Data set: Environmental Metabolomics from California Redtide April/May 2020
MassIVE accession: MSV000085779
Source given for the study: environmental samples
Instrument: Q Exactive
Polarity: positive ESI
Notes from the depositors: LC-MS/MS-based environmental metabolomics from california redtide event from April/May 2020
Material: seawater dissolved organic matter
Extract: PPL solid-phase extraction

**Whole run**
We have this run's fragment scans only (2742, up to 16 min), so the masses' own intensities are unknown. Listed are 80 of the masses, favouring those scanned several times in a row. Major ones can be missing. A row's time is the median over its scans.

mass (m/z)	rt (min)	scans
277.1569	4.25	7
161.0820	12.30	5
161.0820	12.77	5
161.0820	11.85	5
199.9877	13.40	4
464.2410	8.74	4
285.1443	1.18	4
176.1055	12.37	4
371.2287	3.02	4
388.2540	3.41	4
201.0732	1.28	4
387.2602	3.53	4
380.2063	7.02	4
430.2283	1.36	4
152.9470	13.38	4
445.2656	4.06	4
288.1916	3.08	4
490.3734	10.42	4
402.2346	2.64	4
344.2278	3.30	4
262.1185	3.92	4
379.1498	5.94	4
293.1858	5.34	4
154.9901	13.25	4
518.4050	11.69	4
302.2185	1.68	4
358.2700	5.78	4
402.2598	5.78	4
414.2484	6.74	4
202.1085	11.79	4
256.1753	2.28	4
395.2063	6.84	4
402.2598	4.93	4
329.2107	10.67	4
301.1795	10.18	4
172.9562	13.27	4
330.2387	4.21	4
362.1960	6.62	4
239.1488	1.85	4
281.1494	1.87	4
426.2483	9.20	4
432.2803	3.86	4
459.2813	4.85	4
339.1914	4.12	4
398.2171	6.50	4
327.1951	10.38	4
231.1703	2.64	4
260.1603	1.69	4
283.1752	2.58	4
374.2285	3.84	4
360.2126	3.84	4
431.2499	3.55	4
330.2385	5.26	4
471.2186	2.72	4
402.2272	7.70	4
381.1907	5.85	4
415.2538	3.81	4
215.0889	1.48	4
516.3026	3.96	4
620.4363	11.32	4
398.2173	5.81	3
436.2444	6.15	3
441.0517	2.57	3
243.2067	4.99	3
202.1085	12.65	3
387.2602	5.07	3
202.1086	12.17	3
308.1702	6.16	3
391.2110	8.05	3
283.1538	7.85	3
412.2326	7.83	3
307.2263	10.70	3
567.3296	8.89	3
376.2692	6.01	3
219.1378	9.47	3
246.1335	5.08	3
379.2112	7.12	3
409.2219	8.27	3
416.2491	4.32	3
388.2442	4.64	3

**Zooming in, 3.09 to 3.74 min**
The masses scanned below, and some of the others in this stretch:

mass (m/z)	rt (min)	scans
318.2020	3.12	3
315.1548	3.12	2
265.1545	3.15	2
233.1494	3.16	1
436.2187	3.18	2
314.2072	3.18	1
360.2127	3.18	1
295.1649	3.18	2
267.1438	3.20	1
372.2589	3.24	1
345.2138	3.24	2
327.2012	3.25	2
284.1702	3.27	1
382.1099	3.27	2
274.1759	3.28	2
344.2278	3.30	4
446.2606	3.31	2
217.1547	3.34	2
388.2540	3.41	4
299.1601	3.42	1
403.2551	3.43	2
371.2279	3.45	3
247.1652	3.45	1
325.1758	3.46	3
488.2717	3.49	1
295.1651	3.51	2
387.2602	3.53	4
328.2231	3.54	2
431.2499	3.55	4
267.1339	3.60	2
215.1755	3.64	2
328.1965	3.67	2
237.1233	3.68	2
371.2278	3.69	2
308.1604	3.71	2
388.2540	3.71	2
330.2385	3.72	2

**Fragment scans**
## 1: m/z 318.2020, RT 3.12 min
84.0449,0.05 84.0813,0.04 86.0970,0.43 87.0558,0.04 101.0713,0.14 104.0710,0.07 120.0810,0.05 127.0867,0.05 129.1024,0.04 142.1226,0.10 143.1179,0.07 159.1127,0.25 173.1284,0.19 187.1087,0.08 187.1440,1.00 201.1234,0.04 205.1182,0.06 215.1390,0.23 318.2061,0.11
Ion C14H28N3O5+, likely [M+H]+ of C14H27N3O5; structure open. Confidence 0.98.

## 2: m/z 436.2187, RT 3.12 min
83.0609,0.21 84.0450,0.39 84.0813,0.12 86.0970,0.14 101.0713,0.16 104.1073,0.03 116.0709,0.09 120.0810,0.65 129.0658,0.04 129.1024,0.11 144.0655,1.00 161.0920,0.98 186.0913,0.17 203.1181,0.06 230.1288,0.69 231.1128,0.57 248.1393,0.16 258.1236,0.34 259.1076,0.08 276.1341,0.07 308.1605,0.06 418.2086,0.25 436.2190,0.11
Assigned product ions: 231.1128 C13H15N2O2+, 230.1288 C13H16N3O+, 161.0920 C6H13N2O3+, 144.0655 C6H10NO3+, 120.0810 C8H10N+, 84.0450 C4H6NO+. Ion C20H30N5O6+, likely [M+H]+ of C20H29N5O6; structure open. Confidence 1.00. Likely class: Polypeptides.
Ranked candidates for C20H29N5O6 [M+H]+: COC(=O)C(CCC(N)=O)NC(=O)C(Cc1ccccc1)NC(=O)C(N)CCC(N)=O (in silico), p=17% | something else, p=83%

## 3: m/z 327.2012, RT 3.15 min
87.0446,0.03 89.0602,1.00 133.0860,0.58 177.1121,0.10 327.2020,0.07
Fragment formulas: 177.1121 C8H17O4+, 89.0602 C4H9O2+. Ion formula C14H31O8+; adduct and structure open. Confidence 1.00. Likely class: Organooxygen compounds.

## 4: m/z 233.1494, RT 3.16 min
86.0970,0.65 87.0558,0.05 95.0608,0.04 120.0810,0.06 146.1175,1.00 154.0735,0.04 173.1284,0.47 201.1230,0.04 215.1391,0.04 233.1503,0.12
Ion formula C10H21N2O4+; adduct and structure open. Confidence 1.00. Likely class: Carboxylic acids and derivatives.

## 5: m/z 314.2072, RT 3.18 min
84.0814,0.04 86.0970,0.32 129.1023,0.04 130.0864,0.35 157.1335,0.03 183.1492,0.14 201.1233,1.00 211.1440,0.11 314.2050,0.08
Ion C15H28N3O4+, likely [M+H]+ of C15H27N3O4; structure open. Confidence 0.97.

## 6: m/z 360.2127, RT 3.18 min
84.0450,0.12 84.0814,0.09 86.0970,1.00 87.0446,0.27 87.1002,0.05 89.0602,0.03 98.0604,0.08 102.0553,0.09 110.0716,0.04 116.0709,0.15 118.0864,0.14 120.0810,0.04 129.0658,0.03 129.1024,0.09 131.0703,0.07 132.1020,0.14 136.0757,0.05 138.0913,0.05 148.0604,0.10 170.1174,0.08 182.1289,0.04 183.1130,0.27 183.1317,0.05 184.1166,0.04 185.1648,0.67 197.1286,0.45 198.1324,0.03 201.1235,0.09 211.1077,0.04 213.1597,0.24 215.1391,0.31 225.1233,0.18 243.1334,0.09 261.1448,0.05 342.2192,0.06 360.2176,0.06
Ion C16H30N3O6+, likely [M+H]+ of C16H29N3O6; structure open. Confidence 1.00.
Ranked candidates for C16H29N3O6 [M+H]+: Glu-Leu-Val, CC(C)CC(NC(=O)C(N)CCC(=O)O)C(=O)NC(C(=O)O)C(C)C, p=8% | Ile-Glu-Val, CCC(C)C(N)C(=O)NC(CCC(=O)O)C(=O)NC(C(=O)O)C(C)C, p=6% | Glu-Ile-Val, CCC(C)C(NC(=O)C(N)CCC(=O)O)C(=O)NC(C(=O)O)C(C)C, p=6% | Leu-Glu-Val, CC(C)CC(N)C(=O)NC(CCC(=O)O)C(=O)NC(C(=O)O)C(C)C, p=6% | Leu-Val-Glu, CC(C)CC(N)C(=O)NC(C(=O)NC(CCC(=O)O)C(=O)O)C(C)C, p=3% | something else, p=71%

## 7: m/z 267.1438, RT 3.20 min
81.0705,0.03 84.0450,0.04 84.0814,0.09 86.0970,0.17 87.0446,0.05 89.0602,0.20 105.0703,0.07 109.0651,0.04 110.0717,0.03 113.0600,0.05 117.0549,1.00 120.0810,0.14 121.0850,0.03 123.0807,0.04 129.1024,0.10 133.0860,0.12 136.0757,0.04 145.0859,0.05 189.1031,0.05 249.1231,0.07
Fragments with one fitting formula: 129.1024 C6H13N2O+, 120.0810 C8H10N+, 117.0549 C5H9O3+, 89.0602 C4H9O2+, 86.0970 C5H12N+. Possible markers: 89.0602 (polyethylene glycol unit), 86.0970 (leucine or isoleucine immonium). Formula: undetermined. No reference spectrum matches.

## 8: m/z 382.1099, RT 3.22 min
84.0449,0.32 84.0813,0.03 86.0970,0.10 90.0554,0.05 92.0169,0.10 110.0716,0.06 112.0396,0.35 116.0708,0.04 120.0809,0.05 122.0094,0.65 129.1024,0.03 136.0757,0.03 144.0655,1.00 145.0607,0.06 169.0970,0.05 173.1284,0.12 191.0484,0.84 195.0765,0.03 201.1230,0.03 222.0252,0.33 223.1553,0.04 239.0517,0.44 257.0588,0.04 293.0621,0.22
Fragment formulas: 239.0517 C7H15N2O3S2+, 222.0252 C7H12NO3S2+, 191.0484 C6H11N2O3S+, 144.0655 C6H10NO3+, 112.0396 C5H6NO2+, 84.0449 C4H6NO+. Ion C13H24N3O6S2+, likely [M+H]+ of C13H23N3O6S2; structure open. Confidence 0.97. Likely class: Carboxylic acids and derivatives.

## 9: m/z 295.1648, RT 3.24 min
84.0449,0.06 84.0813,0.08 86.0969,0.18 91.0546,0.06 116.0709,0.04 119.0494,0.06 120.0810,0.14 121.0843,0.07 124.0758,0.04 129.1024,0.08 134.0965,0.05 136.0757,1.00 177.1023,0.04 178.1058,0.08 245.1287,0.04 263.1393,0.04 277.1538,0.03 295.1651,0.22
Likely H-Tyr-Ile-OH, CCC(C)C(NC(=O)C(N)Cc1ccc(O)cc1)C(=O)O or a close isomer (C15H22N2O4, [M+H]+). Confidence 0.89. Likely class: Carboxylic acids and derivatives.
Ranked candidates for C15H22N2O4 [M+H]+: H-Tyr-Ile-OH, CCC(C)C(NC(=O)C(N)Cc1ccc(O)cc1)C(=O)O, p=16% | H-Tyr-Leu-OH, CC(C)CC(NC(=O)C(N)Cc1ccc(O)cc1)C(=O)O, p=9% | something else, p=75%

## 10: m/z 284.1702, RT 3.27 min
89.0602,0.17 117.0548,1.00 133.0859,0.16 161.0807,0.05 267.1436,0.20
Mass differences fit NH3 to 267.1436. Fragment formulas: 267.1436 C11H23O7+, 117.0548 C5H9O3+, 89.0602 C4H9O2+. [M+NH4]+ of C11H22O7; best candidate, uncertain: COC(=O)COCCOCCOCCOCCO. Confidence 0.69. Likely class: Carboxylic acids and derivatives.
Ranked candidates for C11H22O7 [M+NH4]+: COC(=O)COCCOCCOCCOCCO, p=69% | something else, p=31%

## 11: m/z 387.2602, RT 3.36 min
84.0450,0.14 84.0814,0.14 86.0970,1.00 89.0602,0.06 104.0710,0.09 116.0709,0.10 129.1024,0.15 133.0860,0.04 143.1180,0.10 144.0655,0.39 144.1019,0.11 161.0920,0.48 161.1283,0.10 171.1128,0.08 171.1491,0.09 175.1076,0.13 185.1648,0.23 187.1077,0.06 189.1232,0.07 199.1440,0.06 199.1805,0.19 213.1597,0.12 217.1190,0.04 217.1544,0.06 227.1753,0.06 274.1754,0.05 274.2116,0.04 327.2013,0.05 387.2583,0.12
Ion C18H35N4O5+, likely [M+H]+ of C18H34N4O5; structure open. Confidence 0.98.

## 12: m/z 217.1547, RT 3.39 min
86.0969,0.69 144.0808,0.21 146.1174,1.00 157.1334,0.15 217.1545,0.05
Ion C10H21N2O3+, likely [M+H]+ of C10H20N2O3; structure open. Confidence 0.98. Likely class: Carboxylic acids and derivatives.

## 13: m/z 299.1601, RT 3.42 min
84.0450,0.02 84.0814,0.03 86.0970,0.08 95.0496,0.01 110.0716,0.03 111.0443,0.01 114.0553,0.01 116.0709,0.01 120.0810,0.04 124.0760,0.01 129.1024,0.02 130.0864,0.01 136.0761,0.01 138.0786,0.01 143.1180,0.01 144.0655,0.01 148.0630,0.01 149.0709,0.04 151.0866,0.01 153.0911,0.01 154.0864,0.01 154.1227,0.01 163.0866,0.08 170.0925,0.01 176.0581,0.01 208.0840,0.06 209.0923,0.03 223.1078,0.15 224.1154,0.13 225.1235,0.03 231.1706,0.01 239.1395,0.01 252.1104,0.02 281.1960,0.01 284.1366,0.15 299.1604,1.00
Best ion formula, uncertain: C14H23N2O5+. This ion alone may not settle the call. Confidence 0.68.

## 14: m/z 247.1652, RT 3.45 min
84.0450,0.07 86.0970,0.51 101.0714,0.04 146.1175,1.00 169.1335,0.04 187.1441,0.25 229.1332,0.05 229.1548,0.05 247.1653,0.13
Assigned ions: 229.1548 C11H21N2O3+, 187.1441 C9H19N2O2+, 169.1335 C9H17N2O+, 146.1175 C7H16NO2+, 86.0970 C5H12N+, 84.0450 C4H6NO+. Ion C11H23N2O4+, likely [M+H]+ of C11H22N2O4; structure open. Confidence 0.99. Likely class: Carboxylic acids and derivatives.
Ranked candidates for C11H22N2O4 [M+H]+: CCC(C)C(NC(=O)C(N)C(C)O)C(=O)OC (in silico), p=7% | COC(=O)C(CC(C)C)NC(=O)C(N)C(C)O (in silico), p=6% | something else, p=87%

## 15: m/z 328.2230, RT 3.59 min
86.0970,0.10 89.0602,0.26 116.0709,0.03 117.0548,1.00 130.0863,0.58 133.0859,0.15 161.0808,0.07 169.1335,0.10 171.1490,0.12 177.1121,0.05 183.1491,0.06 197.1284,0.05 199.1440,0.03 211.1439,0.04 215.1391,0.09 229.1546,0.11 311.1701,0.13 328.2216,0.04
Ion C16H30N3O4+, likely [M+H]+ of C16H29N3O4; structure open. Confidence 0.94.

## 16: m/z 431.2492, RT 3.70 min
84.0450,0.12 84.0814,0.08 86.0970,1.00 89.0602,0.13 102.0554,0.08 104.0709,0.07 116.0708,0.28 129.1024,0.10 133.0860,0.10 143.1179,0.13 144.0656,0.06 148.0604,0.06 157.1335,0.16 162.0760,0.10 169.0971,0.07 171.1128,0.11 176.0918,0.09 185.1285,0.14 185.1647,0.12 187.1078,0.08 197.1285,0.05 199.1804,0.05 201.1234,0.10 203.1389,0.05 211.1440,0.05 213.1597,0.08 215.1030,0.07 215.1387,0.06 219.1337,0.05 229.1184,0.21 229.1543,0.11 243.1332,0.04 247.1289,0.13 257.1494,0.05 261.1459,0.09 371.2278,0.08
Assigned ions: 116.0708 C5H10NO2+, 86.0970 C5H12N+. Ion C19H35N4O7+, likely [M+H]+ of C19H34N4O7; structure open. Confidence 0.84.

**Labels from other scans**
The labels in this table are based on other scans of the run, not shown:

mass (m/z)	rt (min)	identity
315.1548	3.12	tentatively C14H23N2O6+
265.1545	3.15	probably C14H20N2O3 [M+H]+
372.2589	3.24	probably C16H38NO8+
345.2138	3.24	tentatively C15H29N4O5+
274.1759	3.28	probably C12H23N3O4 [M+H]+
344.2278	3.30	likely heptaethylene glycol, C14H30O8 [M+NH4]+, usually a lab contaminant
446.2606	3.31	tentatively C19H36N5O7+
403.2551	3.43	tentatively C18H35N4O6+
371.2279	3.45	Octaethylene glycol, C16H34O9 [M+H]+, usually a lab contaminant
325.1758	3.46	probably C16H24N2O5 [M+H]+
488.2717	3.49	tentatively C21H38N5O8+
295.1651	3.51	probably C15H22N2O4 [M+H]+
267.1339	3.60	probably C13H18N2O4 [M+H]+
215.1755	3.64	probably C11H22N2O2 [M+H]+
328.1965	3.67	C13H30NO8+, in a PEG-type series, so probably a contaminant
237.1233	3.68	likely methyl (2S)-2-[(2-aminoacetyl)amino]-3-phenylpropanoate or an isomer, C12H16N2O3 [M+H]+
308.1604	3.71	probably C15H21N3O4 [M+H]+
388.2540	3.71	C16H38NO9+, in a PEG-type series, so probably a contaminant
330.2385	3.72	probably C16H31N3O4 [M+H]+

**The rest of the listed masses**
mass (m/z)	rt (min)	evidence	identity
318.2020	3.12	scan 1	probably C14H27N3O5 [M+H]+
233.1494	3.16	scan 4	C10H21N2O4+
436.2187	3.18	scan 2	probably C20H29N5O6 [M+H]+
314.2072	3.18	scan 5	probably C15H27N3O4 [M+H]+
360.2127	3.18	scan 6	probably C16H29N3O6 [M+H]+
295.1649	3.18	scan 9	likely H-Tyr-Ile-OH or an isomer, C15H22N2O4 [M+H]+
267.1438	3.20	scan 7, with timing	probably [M+H]+ of the molecule that gives 284.1702 (tentatively COC(=O)COCCOCCOCCOCCO), usually a lab contaminant
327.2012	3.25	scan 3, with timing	probably [M+H]+ of the molecule that gives 344.2278 (likely heptaethylene glycol), usually a lab contaminant
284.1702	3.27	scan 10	tentatively COC(=O)COCCOCCOCCOCCO, C11H22O7 [M+NH4]+, usually a lab contaminant
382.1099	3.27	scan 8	probably C13H23N3O6S2 [M+H]+
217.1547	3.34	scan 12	probably C10H20N2O3 [M+H]+
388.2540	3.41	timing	probably [M+NH4]+ of the molecule that gives 371.2279 (Octaethylene glycol), usually a lab contaminant
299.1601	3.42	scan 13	tentatively C14H23N2O5+
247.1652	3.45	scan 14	probably C11H22N2O4 [M+H]+
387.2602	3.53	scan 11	probably C18H34N4O5 [M+H]+
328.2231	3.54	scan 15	probably C16H29N3O4 [M+H]+
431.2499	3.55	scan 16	probably C19H34N4O7 [M+H]+
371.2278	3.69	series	likely an ethoxylated polymer, in a series with steps of C2H4O

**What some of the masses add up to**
- At 3.27 min, 2 masses probably come from one molecule, tentatively COC(=O)COCCOCCOCCOCCO (C11H22O7), usually a lab contaminant: 284.1702 [M+NH4]+ and 267.1438 [M+H]+.
- At 3.30 min, 2 masses probably come from one molecule, likely heptaethylene glycol (C14H30O8), usually a lab contaminant: 344.2278 [M+NH4]+ and 327.2012 [M+H]+.
- At 3.45 min, 2 masses probably come from one molecule, Octaethylene glycol (C16H34O9), usually a lab contaminant: 371.2279 [M+H]+ and 388.2540 [M+NH4]+.